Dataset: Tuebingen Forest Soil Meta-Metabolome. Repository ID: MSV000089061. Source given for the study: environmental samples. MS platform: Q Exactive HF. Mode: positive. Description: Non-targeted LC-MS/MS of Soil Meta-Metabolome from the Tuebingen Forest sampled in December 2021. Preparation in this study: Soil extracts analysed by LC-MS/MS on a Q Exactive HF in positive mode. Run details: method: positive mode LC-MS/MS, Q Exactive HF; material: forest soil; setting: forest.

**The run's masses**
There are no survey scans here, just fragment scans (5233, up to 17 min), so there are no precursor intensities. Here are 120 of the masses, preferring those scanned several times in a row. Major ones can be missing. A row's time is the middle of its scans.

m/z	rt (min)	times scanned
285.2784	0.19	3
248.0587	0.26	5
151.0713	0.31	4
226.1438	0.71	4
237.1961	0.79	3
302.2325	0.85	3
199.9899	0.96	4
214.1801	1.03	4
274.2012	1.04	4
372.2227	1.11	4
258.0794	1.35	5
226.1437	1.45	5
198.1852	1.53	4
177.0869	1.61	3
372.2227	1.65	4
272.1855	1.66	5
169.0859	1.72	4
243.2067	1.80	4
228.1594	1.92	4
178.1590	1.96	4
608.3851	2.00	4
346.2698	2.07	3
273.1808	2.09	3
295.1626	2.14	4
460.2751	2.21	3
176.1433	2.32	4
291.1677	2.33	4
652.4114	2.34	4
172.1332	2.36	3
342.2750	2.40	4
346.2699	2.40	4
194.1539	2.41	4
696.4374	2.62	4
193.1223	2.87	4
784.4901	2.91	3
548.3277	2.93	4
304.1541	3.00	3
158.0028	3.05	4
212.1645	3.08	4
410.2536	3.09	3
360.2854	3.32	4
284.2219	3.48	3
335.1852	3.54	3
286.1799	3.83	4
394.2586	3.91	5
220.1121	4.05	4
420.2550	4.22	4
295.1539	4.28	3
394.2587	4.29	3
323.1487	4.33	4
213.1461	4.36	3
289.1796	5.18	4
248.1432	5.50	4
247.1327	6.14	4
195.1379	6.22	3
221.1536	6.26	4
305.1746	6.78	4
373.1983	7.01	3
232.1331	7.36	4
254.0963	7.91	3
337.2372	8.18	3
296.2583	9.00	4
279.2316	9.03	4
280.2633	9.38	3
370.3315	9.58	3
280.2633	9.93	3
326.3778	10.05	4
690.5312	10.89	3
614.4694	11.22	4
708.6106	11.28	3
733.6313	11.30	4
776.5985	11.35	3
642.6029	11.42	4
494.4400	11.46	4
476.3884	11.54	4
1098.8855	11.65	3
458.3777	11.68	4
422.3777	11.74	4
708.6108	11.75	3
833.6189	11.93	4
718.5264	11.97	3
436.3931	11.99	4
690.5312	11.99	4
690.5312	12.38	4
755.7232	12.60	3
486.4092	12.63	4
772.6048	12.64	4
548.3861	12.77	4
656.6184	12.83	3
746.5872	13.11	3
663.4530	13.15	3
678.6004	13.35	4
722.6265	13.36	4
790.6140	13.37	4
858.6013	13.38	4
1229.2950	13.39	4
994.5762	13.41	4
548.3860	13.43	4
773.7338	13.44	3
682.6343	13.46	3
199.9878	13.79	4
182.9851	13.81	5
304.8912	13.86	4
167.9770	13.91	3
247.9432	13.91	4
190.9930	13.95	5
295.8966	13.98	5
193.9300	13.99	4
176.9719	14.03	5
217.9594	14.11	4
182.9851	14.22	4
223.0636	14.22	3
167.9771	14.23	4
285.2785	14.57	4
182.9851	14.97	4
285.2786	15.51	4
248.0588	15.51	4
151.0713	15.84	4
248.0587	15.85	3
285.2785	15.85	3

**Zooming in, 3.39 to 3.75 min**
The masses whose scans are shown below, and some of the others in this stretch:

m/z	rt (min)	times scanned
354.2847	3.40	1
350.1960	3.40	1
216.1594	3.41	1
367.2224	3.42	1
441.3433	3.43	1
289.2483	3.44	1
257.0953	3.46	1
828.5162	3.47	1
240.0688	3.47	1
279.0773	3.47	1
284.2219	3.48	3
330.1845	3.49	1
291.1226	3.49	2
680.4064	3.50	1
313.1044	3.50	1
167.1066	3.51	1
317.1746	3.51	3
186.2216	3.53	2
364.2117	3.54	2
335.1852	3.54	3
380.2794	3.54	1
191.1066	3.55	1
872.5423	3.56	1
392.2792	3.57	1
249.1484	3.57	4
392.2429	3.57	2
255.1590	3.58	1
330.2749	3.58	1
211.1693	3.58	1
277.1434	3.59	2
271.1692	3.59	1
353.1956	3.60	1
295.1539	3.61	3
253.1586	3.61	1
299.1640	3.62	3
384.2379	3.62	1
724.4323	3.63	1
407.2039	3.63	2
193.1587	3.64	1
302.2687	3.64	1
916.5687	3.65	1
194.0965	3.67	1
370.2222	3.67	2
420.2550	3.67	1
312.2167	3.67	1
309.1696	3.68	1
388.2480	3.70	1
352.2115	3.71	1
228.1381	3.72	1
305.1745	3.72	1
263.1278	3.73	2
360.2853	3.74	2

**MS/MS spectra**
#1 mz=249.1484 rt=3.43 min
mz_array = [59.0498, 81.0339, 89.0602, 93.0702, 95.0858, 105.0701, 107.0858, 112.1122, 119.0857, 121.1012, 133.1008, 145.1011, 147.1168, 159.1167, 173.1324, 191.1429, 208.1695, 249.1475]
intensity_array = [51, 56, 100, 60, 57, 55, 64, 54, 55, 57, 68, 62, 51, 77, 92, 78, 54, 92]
C15H21O3+; most likely C15H20O3 as [M+H]+. No structure assigned. Estimated probability 0.97.
Assigned peaks: m/z 249.1475 C15H21O3+ precursor | m/z 191.1429 C13H19O+ (loss of C2H2O2) | m/z 173.1324 C13H17+ (loss of C2H4O3) | m/z 119.0857 C9H11+ | m/z 107.0858 C8H11+ | m/z 105.0701 C8H9+ | m/z 95.0858 C7H11+ | m/z 93.0702 C7H9+ | m/z 81.0339 C5H5O+ | m/z 59.0498 C3H7O+

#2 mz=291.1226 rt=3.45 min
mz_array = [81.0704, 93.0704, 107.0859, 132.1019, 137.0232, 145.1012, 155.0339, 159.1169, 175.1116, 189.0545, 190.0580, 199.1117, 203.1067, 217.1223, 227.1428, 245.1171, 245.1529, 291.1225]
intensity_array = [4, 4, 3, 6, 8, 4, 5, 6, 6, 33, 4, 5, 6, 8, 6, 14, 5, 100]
Composition C16H19O5+; not identified further. Estimated probability 0.99.
Assigned peaks: m/z 291.1225 C16H19O5+ precursor | m/z 245.1171 C15H17O3+ (loss of CH2O2) | m/z 217.1223 C14H17O2+ (loss of C2H2O3) | m/z 203.1067 C13H15O2+ (loss of C3H4O3) | m/z 199.1117 C14H15O+ (loss of C2H4O4) | m/z 189.0545 C11H9O3+ | m/z 175.1116 C12H15O+ | m/z 155.0339 C7H7O4+ | m/z 137.0232 C7H5O3+ | m/z 107.0859 C8H11+ | m/z 93.0704 C7H9+ | m/z 81.0704 C6H9+

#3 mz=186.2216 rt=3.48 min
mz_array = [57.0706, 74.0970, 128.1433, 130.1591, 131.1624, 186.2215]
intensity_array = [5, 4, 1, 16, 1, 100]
Composition C12H28N+; not identified further. Estimated probability 1.00. Likely class: Organonitrogen compounds.
Assigned peaks: m/z 186.2215 C12H28N+ precursor | m/z 130.1591 C8H20N+ (loss of C4H8) | m/z 128.1433 C8H18N+ (loss of C4H10) | m/z 74.0970 C4H12N+ | m/z 57.0706 C4H9+

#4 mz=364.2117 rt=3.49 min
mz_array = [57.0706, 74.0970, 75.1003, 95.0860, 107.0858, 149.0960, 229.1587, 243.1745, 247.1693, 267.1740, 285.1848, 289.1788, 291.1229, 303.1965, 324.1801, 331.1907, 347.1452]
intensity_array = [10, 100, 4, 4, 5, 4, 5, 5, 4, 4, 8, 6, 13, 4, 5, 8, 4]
Composition C20H30NO5+; not identified further. Estimated probability 0.98.
Assigned peaks: m/z 324.1801 C17H26NO5+ (loss of C3H4) | m/z 303.1965 C19H27O3+ (loss of CH3NO2) | m/z 291.1229 C16H19O5+ (loss of C4H11N) | m/z 285.1848 C19H25O2+ (loss of CH5NO3) | m/z 267.1740 C19H23O+ | m/z 247.1693 C16H23O2+ | m/z 243.1745 C17H23O+ | m/z 229.1587 C16H21O+ | m/z 149.0960 C10H13O+ | m/z 107.0858 C8H11+ | m/z 95.0860 C7H11+ | m/z 57.0706 C4H9+

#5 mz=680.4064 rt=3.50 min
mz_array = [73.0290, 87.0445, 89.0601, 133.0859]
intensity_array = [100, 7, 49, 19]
C29H62NO16+; most likely C29H58O16 as [M+NH4]+. No structure assigned. Estimated probability 0.91. Likely class: Carboxylic acids and derivatives.
Structure candidates for C29H58O16 [M+NH4]+, most likely first: 18% O=COCCOCCOCCOCCOCCOCCOCCOCCOCCOCCOCCOCCOCCOCCO (in silico) | 7% O=C(O)CCOCCOCCOCCOCCOCCOCCOCCOCCOCCOCCOCCOCCOCCO | 4% COC(=O)COCCOCCOCCOCCOCCOCCOCCOCCOCCOCCOCCOCCOCCO | 71% other
Assigned peaks: m/z 89.0601 C4H9O2+ | m/z 87.0445 C4H7O2+ | m/z 73.0290 C3H5O2+

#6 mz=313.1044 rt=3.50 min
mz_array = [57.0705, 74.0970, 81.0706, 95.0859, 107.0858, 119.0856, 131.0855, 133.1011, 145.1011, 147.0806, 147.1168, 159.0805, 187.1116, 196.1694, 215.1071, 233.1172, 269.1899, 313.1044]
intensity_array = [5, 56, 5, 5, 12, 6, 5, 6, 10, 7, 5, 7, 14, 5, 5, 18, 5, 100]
Composition C16H18NaO5+; not identified further. Another ion of the same compound would help confirm this. Estimated probability 0.91.
Assigned peaks: m/z 313.1044 C16H18NaO5+ precursor | m/z 233.1172 C14H17O3+ (loss of C2HNaO2) | m/z 215.1071 C14H15O2+ (loss of C2H3NaO3) | m/z 187.1116 C13H15O+ | m/z 159.0805 C11H11O+ | m/z 147.0806 C10H11O+ | m/z 119.0856 C9H11+ | m/z 107.0858 C8H11+ | m/z 95.0859 C7H11+ | m/z 81.0706 C6H9+ | m/z 57.0705 C4H9+

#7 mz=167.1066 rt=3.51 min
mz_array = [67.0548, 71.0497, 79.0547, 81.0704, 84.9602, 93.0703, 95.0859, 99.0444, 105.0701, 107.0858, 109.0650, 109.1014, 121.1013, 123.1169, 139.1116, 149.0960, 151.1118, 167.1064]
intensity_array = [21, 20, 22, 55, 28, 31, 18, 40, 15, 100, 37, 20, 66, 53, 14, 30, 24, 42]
Composition C10H15O2+; not identified further. Estimated probability 1.00.
Assigned peaks: m/z 167.1064 C10H15O2+ precursor | m/z 149.0960 C10H13O+ (loss of H2O) | m/z 139.1116 C9H15O+ (loss of CO) | m/z 123.1169 C9H15+ (loss of CO2) | m/z 109.1014 C8H13+ (loss of C2H2O2) | m/z 109.0650 C7H9O+ (loss of C3H6O) | m/z 107.0858 C8H11+ (loss of C2H4O2) | m/z 105.0701 C8H9+ (loss of C2H6O2) | m/z 99.0444 C5H7O2+ (loss of C5H8) | m/z 95.0859 C7H11+ (loss of C3H4O2) | m/z 93.0703 C7H9+ (loss of C3H6O2) | m/z 81.0704 C6H9+ (loss of C4H6O2) | m/z 79.0547 C6H7+ (loss of C4H8O2) | m/z 71.0497 C4H7O+ (loss of C6H8O) | m/z 67.0548 C5H7+

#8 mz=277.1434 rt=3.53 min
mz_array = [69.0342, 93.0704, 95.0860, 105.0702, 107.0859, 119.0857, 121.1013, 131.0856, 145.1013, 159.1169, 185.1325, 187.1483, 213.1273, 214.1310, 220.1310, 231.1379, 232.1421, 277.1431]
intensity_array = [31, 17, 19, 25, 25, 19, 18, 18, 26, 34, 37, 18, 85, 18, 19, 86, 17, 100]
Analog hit: parthenolide | C=C1C(=O)OC2C1CCC(C)=CCCC1(C)OC21 | [M+H]+ | delta +27.9949 | +CO. So [M+H]+ of C16H20O4. The scaffold is a hypothesis.
Assigned peaks: m/z 277.1431 C16H21O4+ precursor | m/z 231.1379 C15H19O2+ (loss of CH2O2) | m/z 213.1273 C15H17O+ (loss of CH2O2 + H2O) | m/z 187.1483 C14H19+ (loss of C2H2O4) | m/z 185.1325 C14H17+ (loss of C2H4O4) | m/z 119.0857 C9H11+ | m/z 107.0859 C8H11+ | m/z 105.0702 C8H9+ | m/z 95.0860 C7H11+ | m/z 93.0704 C7H9+

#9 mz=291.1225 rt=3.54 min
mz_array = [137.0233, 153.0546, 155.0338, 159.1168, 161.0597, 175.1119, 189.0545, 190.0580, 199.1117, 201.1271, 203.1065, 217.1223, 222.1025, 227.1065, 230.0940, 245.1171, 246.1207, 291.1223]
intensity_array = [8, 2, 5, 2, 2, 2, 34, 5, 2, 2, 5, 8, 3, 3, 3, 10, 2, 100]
Composition C16H19O5+; not identified further. Estimated probability 0.99.
Assigned peaks: m/z 291.1223 C16H19O5+ precursor | m/z 245.1171 C15H17O3+ (loss of CH2O2) | m/z 227.1065 C15H15O2+ (loss of CH2O2 + H2O) | m/z 217.1223 C14H17O2+ (loss of C2H2O3) | m/z 203.1065 C13H15O2+ (loss of C3H4O3) | m/z 201.1271 C14H17O+ (loss of C2H2O4) | m/z 199.1117 C14H15O+ (loss of C2H4O4) | m/z 189.0545 C11H9O3+ | m/z 175.1119 C12H15O+ | m/z 161.0597 C10H9O2+ | m/z 155.0338 C7H7O4+ | m/z 153.0546 C8H9O3+ | m/z 137.0233 C7H5O3+

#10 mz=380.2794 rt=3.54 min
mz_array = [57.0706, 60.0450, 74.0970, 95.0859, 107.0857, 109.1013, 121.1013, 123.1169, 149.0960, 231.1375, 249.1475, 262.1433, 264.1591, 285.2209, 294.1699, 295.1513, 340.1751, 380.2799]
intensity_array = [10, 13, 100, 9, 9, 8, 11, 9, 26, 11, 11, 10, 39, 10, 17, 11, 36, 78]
Composition C22H38NO4+; not identified further. A better scan would help confirm this. Estimated probability 0.98.
Assigned peaks: m/z 380.2799 C22H38NO4+ precursor | m/z 294.1699 C16H24NO4+ (loss of C6H14) | m/z 285.2209 C20H29O+ | m/z 264.1591 C15H22NO3+ | m/z 149.0960 C10H13O+ | m/z 123.1169 C9H15+ | m/z 109.1013 C8H13+ | m/z 107.0857 C8H11+ | m/z 95.0859 C7H11+ | m/z 74.0970 C4H12N+ | m/z 60.0450 C2H6NO+ | m/z 57.0706 C4H9+

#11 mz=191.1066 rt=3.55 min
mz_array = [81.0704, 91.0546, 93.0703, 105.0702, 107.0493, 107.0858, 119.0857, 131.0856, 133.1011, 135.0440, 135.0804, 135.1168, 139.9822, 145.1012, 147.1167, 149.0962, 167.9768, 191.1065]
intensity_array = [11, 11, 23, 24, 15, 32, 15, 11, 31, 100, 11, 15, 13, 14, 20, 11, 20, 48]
Composition C12H15O2+; not identified further. Estimated probability 1.00.
Assigned peaks: m/z 191.1065 C12H15O2+ precursor | m/z 149.0962 C10H13O+ (loss of C2H2O) | m/z 135.1168 C10H15+ (loss of C2O2) | m/z 135.0804 C9H11O+ (loss of C3H4O) | m/z 135.0440 C8H7O2+ (loss of C4H8) | m/z 119.0857 C9H11+ (loss of C3H4O2) | m/z 107.0858 C8H11+ (loss of C4H4O2) | m/z 107.0493 C7H7O+ (loss of C5H8O) | m/z 105.0702 C8H9+ (loss of C4H6O2) | m/z 93.0703 C7H9+ (loss of C5H6O2) | m/z 91.0546 C7H7+ | m/z 81.0704 C6H9+

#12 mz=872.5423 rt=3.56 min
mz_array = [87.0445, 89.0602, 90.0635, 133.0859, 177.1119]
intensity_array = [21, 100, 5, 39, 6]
Likely OCCOCCOCCOCCOCCOCCOCCOCCOCCOCCOCCOCCOCCOCCOCCOCCOCCOCCOCCO (C38H78O20, [M+NH4]+). Estimated probability 0.73.
Structure candidates for C38H78O20 [M+NH4]+, most likely first: 73% OCCOCCOCCOCCOCCOCCOCCOCCOCCOCCOCCOCCOCCOCCOCCOCCOCCOCCOCCO | 27% other
Assigned peaks: m/z 177.1119 C8H17O4+ | m/z 89.0602 C4H9O2+ | m/z 87.0445 C4H7O2+

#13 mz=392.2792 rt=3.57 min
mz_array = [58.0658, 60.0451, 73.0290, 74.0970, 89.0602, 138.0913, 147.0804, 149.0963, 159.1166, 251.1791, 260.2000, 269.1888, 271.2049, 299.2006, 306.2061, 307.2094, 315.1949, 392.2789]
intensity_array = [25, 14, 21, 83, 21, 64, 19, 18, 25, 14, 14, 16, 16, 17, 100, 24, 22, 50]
Best ion formula, uncertain: C23H38NO4+. Estimated probability 0.87.
Assigned peaks: m/z 392.2789 C23H38NO4+ precursor | m/z 306.2061 C18H28NO3+ (loss of C5H10O) | m/z 299.2006 C20H27O2+ | m/z 149.0963 C10H13O+ | m/z 147.0804 C10H11O+ | m/z 138.0913 C8H12NO+ | m/z 74.0970 C4H12N+ | m/z 73.0290 C3H5O2+ | m/z 60.0451 C2H6NO+ | m/z 58.0658 C3H8N+

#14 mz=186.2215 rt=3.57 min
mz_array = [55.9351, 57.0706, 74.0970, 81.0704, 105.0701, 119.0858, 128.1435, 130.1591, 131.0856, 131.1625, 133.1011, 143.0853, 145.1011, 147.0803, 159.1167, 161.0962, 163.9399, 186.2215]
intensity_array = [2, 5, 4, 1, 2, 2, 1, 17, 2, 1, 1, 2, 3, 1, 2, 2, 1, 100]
Composition C12H28N+; not identified further. Estimated probability 1.00.
Assigned peaks: m/z 186.2215 C12H28N+ precursor | m/z 130.1591 C8H20N+ (loss of C4H8) | m/z 128.1435 C8H18N+ (loss of C4H10) | m/z 74.0970 C4H12N+ | m/z 57.0706 C4H9+

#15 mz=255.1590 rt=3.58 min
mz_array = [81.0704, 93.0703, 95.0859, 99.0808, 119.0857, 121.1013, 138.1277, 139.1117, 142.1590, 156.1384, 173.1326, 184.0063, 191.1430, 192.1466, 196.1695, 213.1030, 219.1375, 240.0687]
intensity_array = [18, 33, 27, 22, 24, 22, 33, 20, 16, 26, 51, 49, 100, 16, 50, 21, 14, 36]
Composition C14H23O4+; not identified further. Estimated probability 0.93.
Assigned peaks: m/z 219.1375 C14H19O2+ (loss of 2 H2O) | m/z 191.1430 C13H19O+ (loss of CH2O2 + H2O) | m/z 173.1326 C13H17+ | m/z 139.1117 C9H15O+ | m/z 119.0857 C9H11+ | m/z 99.0808 C6H11O+ | m/z 95.0859 C7H11+ | m/z 93.0703 C7H9+ | m/z 81.0704 C6H9+

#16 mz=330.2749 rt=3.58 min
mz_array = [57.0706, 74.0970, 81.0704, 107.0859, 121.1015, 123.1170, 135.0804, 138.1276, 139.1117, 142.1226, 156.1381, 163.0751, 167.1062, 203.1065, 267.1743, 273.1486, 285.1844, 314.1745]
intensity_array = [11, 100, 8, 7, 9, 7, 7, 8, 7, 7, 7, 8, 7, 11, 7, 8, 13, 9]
By mass alone: 156.1381 C9H18NO+, 142.1226 C8H16NO+, 139.1117 C9H15O+, 138.1276 C9H16N+, 123.1170 C9H15+, 107.0859 C8H11+, 81.0704 C6H9+, 74.0970 C4H12N+. Tentative formulas, best first: C17H36N3O3+ 0.37. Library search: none.

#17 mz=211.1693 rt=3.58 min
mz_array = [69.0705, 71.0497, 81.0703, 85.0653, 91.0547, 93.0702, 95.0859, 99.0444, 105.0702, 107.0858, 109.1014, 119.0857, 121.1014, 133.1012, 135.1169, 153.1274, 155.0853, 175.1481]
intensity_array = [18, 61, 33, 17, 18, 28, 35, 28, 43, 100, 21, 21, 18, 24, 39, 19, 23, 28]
C13H23O2+; most likely C13H22O2 as [M+H]+. No structure assigned. Estimated probability 0.88.
Structure candidates for C13H22O2 [M+H]+, most likely first: 9% CC(=O)CCC=C(C)CCC(=O)C(C)C (in silico) | 7% C=C1CCC(O)C(C)(C)C1CCC(C)=O | 4% 4-(4-hydroxy-2,6,6-trimethylcyclohexen-1-yl)butan-2-one, CC(=O)CCC1=C(C)CC(O)CC1(C)C | 80% other
Assigned peaks: m/z 175.1481 C13H19+ (loss of 2 H2O) | m/z 153.1274 C10H17O+ (loss of C3H6O) | m/z 135.1169 C10H15+ (loss of C3H8O2) | m/z 109.1014 C8H13+ | m/z 107.0858 C8H11+ | m/z 105.0702 C8H9+ | m/z 99.0444 C5H7O2+ | m/z 95.0859 C7H11+ | m/z 93.0702 C7H9+ | m/z 91.0547 C7H7+ | m/z 85.0653 C5H9O+ | m/z 81.0703 C6H9+ | m/z 71.0497 C4H7O+ | m/z 69.0705 C5H9+

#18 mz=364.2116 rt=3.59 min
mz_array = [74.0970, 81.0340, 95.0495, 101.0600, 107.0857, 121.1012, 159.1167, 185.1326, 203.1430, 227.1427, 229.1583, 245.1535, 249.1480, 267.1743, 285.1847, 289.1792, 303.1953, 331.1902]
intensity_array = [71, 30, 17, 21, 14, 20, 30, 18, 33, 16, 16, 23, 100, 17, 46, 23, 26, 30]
Composition C20H30NO5+; not identified further. Estimated probability 0.99.
Assigned peaks: m/z 303.1953 C19H27O3+ (loss of CH3NO2) | m/z 285.1847 C19H25O2+ (loss of CH5NO3) | m/z 267.1743 C19H23O+ | m/z 249.1480 C15H21O3+ | m/z 245.1535 C16H21O2+ | m/z 229.1583 C16H21O+ | m/z 227.1427 C16H19O+ | m/z 203.1430 C14H19O+ | m/z 185.1326 C14H17+ | m/z 107.0857 C8H11+ | m/z 101.0600 C5H9O2+ | m/z 95.0495 C6H7O+ | m/z 81.0340 C5H5O+

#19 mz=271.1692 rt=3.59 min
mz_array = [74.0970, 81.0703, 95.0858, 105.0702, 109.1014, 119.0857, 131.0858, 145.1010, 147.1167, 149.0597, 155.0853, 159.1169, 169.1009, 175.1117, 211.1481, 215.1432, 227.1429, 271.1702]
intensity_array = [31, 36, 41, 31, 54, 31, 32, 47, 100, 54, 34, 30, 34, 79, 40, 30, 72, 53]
Composition C18H23O2+; not identified further. Estimated probability 0.99.
Assigned peaks: m/z 271.1702 C18H23O2+ precursor | m/z 227.1429 C16H19O+ (loss of C2H4O) | m/z 215.1432 C15H19O+ (loss of C3H4O) | m/z 211.1481 C16H19+ (loss of C2H4O2) | m/z 175.1117 C12H15O+ (loss of C6H8O) | m/z 169.1009 C13H13+ | m/z 155.0853 C12H11+ | m/z 149.0597 C9H9O2+ | m/z 119.0857 C9H11+ | m/z 109.1014 C8H13+ | m/z 105.0702 C8H9+ | m/z 95.0858 C7H11+ | m/z 81.0703 C6H9+

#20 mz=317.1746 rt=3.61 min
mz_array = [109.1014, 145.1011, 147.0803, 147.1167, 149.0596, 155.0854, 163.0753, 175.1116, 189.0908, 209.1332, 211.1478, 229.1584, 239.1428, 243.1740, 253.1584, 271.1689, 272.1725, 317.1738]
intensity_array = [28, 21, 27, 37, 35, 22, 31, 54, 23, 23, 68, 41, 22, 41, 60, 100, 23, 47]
Composition C19H25O4+; not identified further. Estimated probability 1.00.
Assigned peaks: m/z 317.1738 C19H25O4+ precursor | m/z 271.1689 C18H23O2+ (loss of CH2O2) | m/z 253.1584 C18H21O+ (loss of CH2O2 + H2O) | m/z 243.1740 C17H23O+ (loss of C2H2O3) | m/z 239.1428 C17H19O+ (loss of C2H6O3) | m/z 229.1584 C16H21O+ (loss of C3H4O3) | m/z 211.1478 C16H19+ | m/z 209.1332 C16H17+ | m/z 189.0908 C12H13O2+ | m/z 175.1116 C12H15O+ | m/z 163.0753 C10H11O2+ | m/z 155.0854 C12H11+ | m/z 149.0596 C9H9O2+ | m/z 147.0803 C10H11O+ | m/z 109.1014 C8H13+

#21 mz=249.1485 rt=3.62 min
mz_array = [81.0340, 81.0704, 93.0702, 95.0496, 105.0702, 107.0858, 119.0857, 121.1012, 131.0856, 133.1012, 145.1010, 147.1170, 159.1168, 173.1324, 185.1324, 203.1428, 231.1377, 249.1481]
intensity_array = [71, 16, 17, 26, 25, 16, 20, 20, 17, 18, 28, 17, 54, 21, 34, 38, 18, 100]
Composition C15H21O3+; not identified further. Estimated probability 1.00.
Assigned peaks: m/z 249.1481 C15H21O3+ precursor | m/z 231.1377 C15H19O2+ (loss of H2O) | m/z 203.1428 C14H19O+ (loss of CH2O2) | m/z 185.1324 C14H17+ (loss of CH2O2 + H2O) | m/z 173.1324 C13H17+ (loss of C2H4O3) | m/z 119.0857 C9H11+ | m/z 107.0858 C8H11+ | m/z 105.0702 C8H9+ | m/z 95.0496 C6H7O+ | m/z 93.0702 C7H9+ | m/z 81.0704 C6H9+ | m/z 81.0340 C5H5O+

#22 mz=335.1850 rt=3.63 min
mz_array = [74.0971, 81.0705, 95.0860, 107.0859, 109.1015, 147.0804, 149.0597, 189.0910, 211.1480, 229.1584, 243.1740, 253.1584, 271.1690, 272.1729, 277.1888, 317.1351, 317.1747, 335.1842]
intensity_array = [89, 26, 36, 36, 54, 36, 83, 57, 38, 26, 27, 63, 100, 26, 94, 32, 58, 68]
C19H27O5+; most likely C19H26O5 as [M+H]+. No structure assigned. Estimated probability 0.97.
Assigned peaks: m/z 335.1842 C19H27O5+ precursor | m/z 317.1747 C19H25O4+ (loss of H2O) | m/z 271.1690 C18H23O2+ (loss of CH2O2 + H2O) | m/z 253.1584 C18H21O+ | m/z 243.1740 C17H23O+ (loss of C2H4O4) | m/z 229.1584 C16H21O+ | m/z 211.1480 C16H19+ | m/z 189.0910 C12H13O2+ | m/z 149.0597 C9H9O2+ | m/z 147.0804 C10H11O+ | m/z 109.1015 C8H13+ | m/z 107.0859 C8H11+ | m/z 95.0860 C7H11+ | m/z 81.0705 C6H9+

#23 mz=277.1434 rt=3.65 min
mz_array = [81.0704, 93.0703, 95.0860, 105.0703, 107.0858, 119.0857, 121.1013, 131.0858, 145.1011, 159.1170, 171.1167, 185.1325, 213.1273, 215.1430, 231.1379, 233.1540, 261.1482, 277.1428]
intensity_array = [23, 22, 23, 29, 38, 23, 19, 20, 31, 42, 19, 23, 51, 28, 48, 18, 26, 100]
Composition C16H21O4+; not identified further. Estimated probability 0.99.
Assigned peaks: m/z 277.1428 C16H21O4+ precursor | m/z 233.1540 C15H21O2+ (loss of CO2) | m/z 231.1379 C15H19O2+ (loss of CH2O2) | m/z 215.1430 C15H19O+ (loss of CH2O3) | m/z 213.1273 C15H17O+ (loss of CH2O2 + H2O) | m/z 185.1325 C14H17+ (loss of C2H4O4) | m/z 171.1167 C13H15+ | m/z 119.0857 C9H11+ | m/z 107.0858 C8H11+ | m/z 105.0703 C8H9+ | m/z 95.0860 C7H11+ | m/z 93.0703 C7H9+ | m/z 81.0704 C6H9+

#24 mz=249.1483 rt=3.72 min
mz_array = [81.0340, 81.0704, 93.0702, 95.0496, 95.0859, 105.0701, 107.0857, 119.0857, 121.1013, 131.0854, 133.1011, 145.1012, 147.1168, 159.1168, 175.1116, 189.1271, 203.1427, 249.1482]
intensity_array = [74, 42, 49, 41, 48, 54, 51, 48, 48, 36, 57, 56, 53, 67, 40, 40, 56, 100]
Composition C15H21O3+; not identified further. Estimated probability 1.00.
Assigned peaks: m/z 249.1482 C15H21O3+ precursor | m/z 203.1427 C14H19O+ (loss of CH2O2) | m/z 189.1271 C13H17O+ (loss of C2H4O2) | m/z 175.1116 C12H15O+ (loss of C3H6O2) | m/z 119.0857 C9H11+ | m/z 107.0857 C8H11+ | m/z 105.0701 C8H9+ | m/z 95.0859 C7H11+ | m/z 95.0496 C6H7O+ | m/z 93.0702 C7H9+ | m/z 81.0704 C6H9+ | m/z 81.0340 C5H5O+

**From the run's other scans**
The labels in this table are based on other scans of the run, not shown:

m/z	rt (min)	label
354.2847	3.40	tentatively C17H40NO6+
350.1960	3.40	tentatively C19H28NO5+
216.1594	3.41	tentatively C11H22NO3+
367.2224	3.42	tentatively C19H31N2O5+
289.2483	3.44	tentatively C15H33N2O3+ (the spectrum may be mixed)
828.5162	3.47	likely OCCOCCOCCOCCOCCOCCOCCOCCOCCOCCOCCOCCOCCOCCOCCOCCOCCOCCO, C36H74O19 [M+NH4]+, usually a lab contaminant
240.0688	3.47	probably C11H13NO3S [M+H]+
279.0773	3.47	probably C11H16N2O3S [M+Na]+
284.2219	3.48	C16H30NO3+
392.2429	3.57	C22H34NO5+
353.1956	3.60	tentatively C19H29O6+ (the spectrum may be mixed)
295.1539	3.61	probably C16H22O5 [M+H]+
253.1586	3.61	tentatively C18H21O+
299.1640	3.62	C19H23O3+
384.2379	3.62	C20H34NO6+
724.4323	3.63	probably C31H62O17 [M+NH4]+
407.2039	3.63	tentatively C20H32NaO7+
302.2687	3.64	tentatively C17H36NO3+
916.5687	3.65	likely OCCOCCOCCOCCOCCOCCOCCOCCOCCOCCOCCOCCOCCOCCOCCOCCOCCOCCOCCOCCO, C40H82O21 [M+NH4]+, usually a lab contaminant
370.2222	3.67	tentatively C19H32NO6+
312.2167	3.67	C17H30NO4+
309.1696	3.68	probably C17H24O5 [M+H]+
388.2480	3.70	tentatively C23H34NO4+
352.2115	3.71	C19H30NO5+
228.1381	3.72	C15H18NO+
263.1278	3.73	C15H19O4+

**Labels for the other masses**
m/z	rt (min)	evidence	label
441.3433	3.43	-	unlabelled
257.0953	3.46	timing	probably [M+NH4]+ of the molecule that gives 240.0688 (C11H13NO3S)
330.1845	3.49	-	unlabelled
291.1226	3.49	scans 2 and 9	C16H19O5+
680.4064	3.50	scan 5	probably C29H58O16 [M+NH4]+, in a PEG-type series, so probably a contaminant
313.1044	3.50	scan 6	probably C16H18NaO5+
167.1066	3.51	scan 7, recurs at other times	C10H15O2+ (perhaps background, or a peak's tail)
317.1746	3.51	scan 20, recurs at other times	C19H25O4+ (perhaps background, or a peak's tail)
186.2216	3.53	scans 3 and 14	C12H28N+
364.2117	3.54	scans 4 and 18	C20H30NO5+
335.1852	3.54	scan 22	probably C19H26O5 [M+H]+
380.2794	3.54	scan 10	probably C22H38NO4+
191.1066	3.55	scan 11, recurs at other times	C12H15O2+ (perhaps background, or a peak's tail)
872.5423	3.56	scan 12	likely OCCOCCOCCOCCOCCOCCOCCOCCOCCOCCOCCOCCOCCOCCOCCOCCOCCOCCOCCO, C38H78O20 [M+NH4]+, usually a lab contaminant
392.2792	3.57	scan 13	tentatively C23H38NO4+
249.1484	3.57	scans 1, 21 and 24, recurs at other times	probably C15H20O3 [M+H]+ (perhaps background, or a peak's tail)
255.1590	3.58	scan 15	C14H23O4+
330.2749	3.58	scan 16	unlabelled
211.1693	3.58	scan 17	probably C13H22O2 [M+H]+
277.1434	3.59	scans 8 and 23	probably C16H20O4 [M+H]+
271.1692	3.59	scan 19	C18H23O2+
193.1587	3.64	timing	probably [M+H-H2O]+ of the molecule that gives 211.1693 (C13H22O2)
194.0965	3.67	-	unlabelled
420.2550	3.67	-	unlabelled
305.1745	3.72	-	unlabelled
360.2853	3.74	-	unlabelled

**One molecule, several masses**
- At 3.47 min, 2 masses probably come from one molecule, C11H13NO3S: 240.0688 [M+H]+ and 257.0953 [M+NH4]+.
- At 3.58 min, 2 masses probably come from one molecule, C13H22O2: 211.1693 [M+H]+ and 193.1587 [M+H-H2O]+.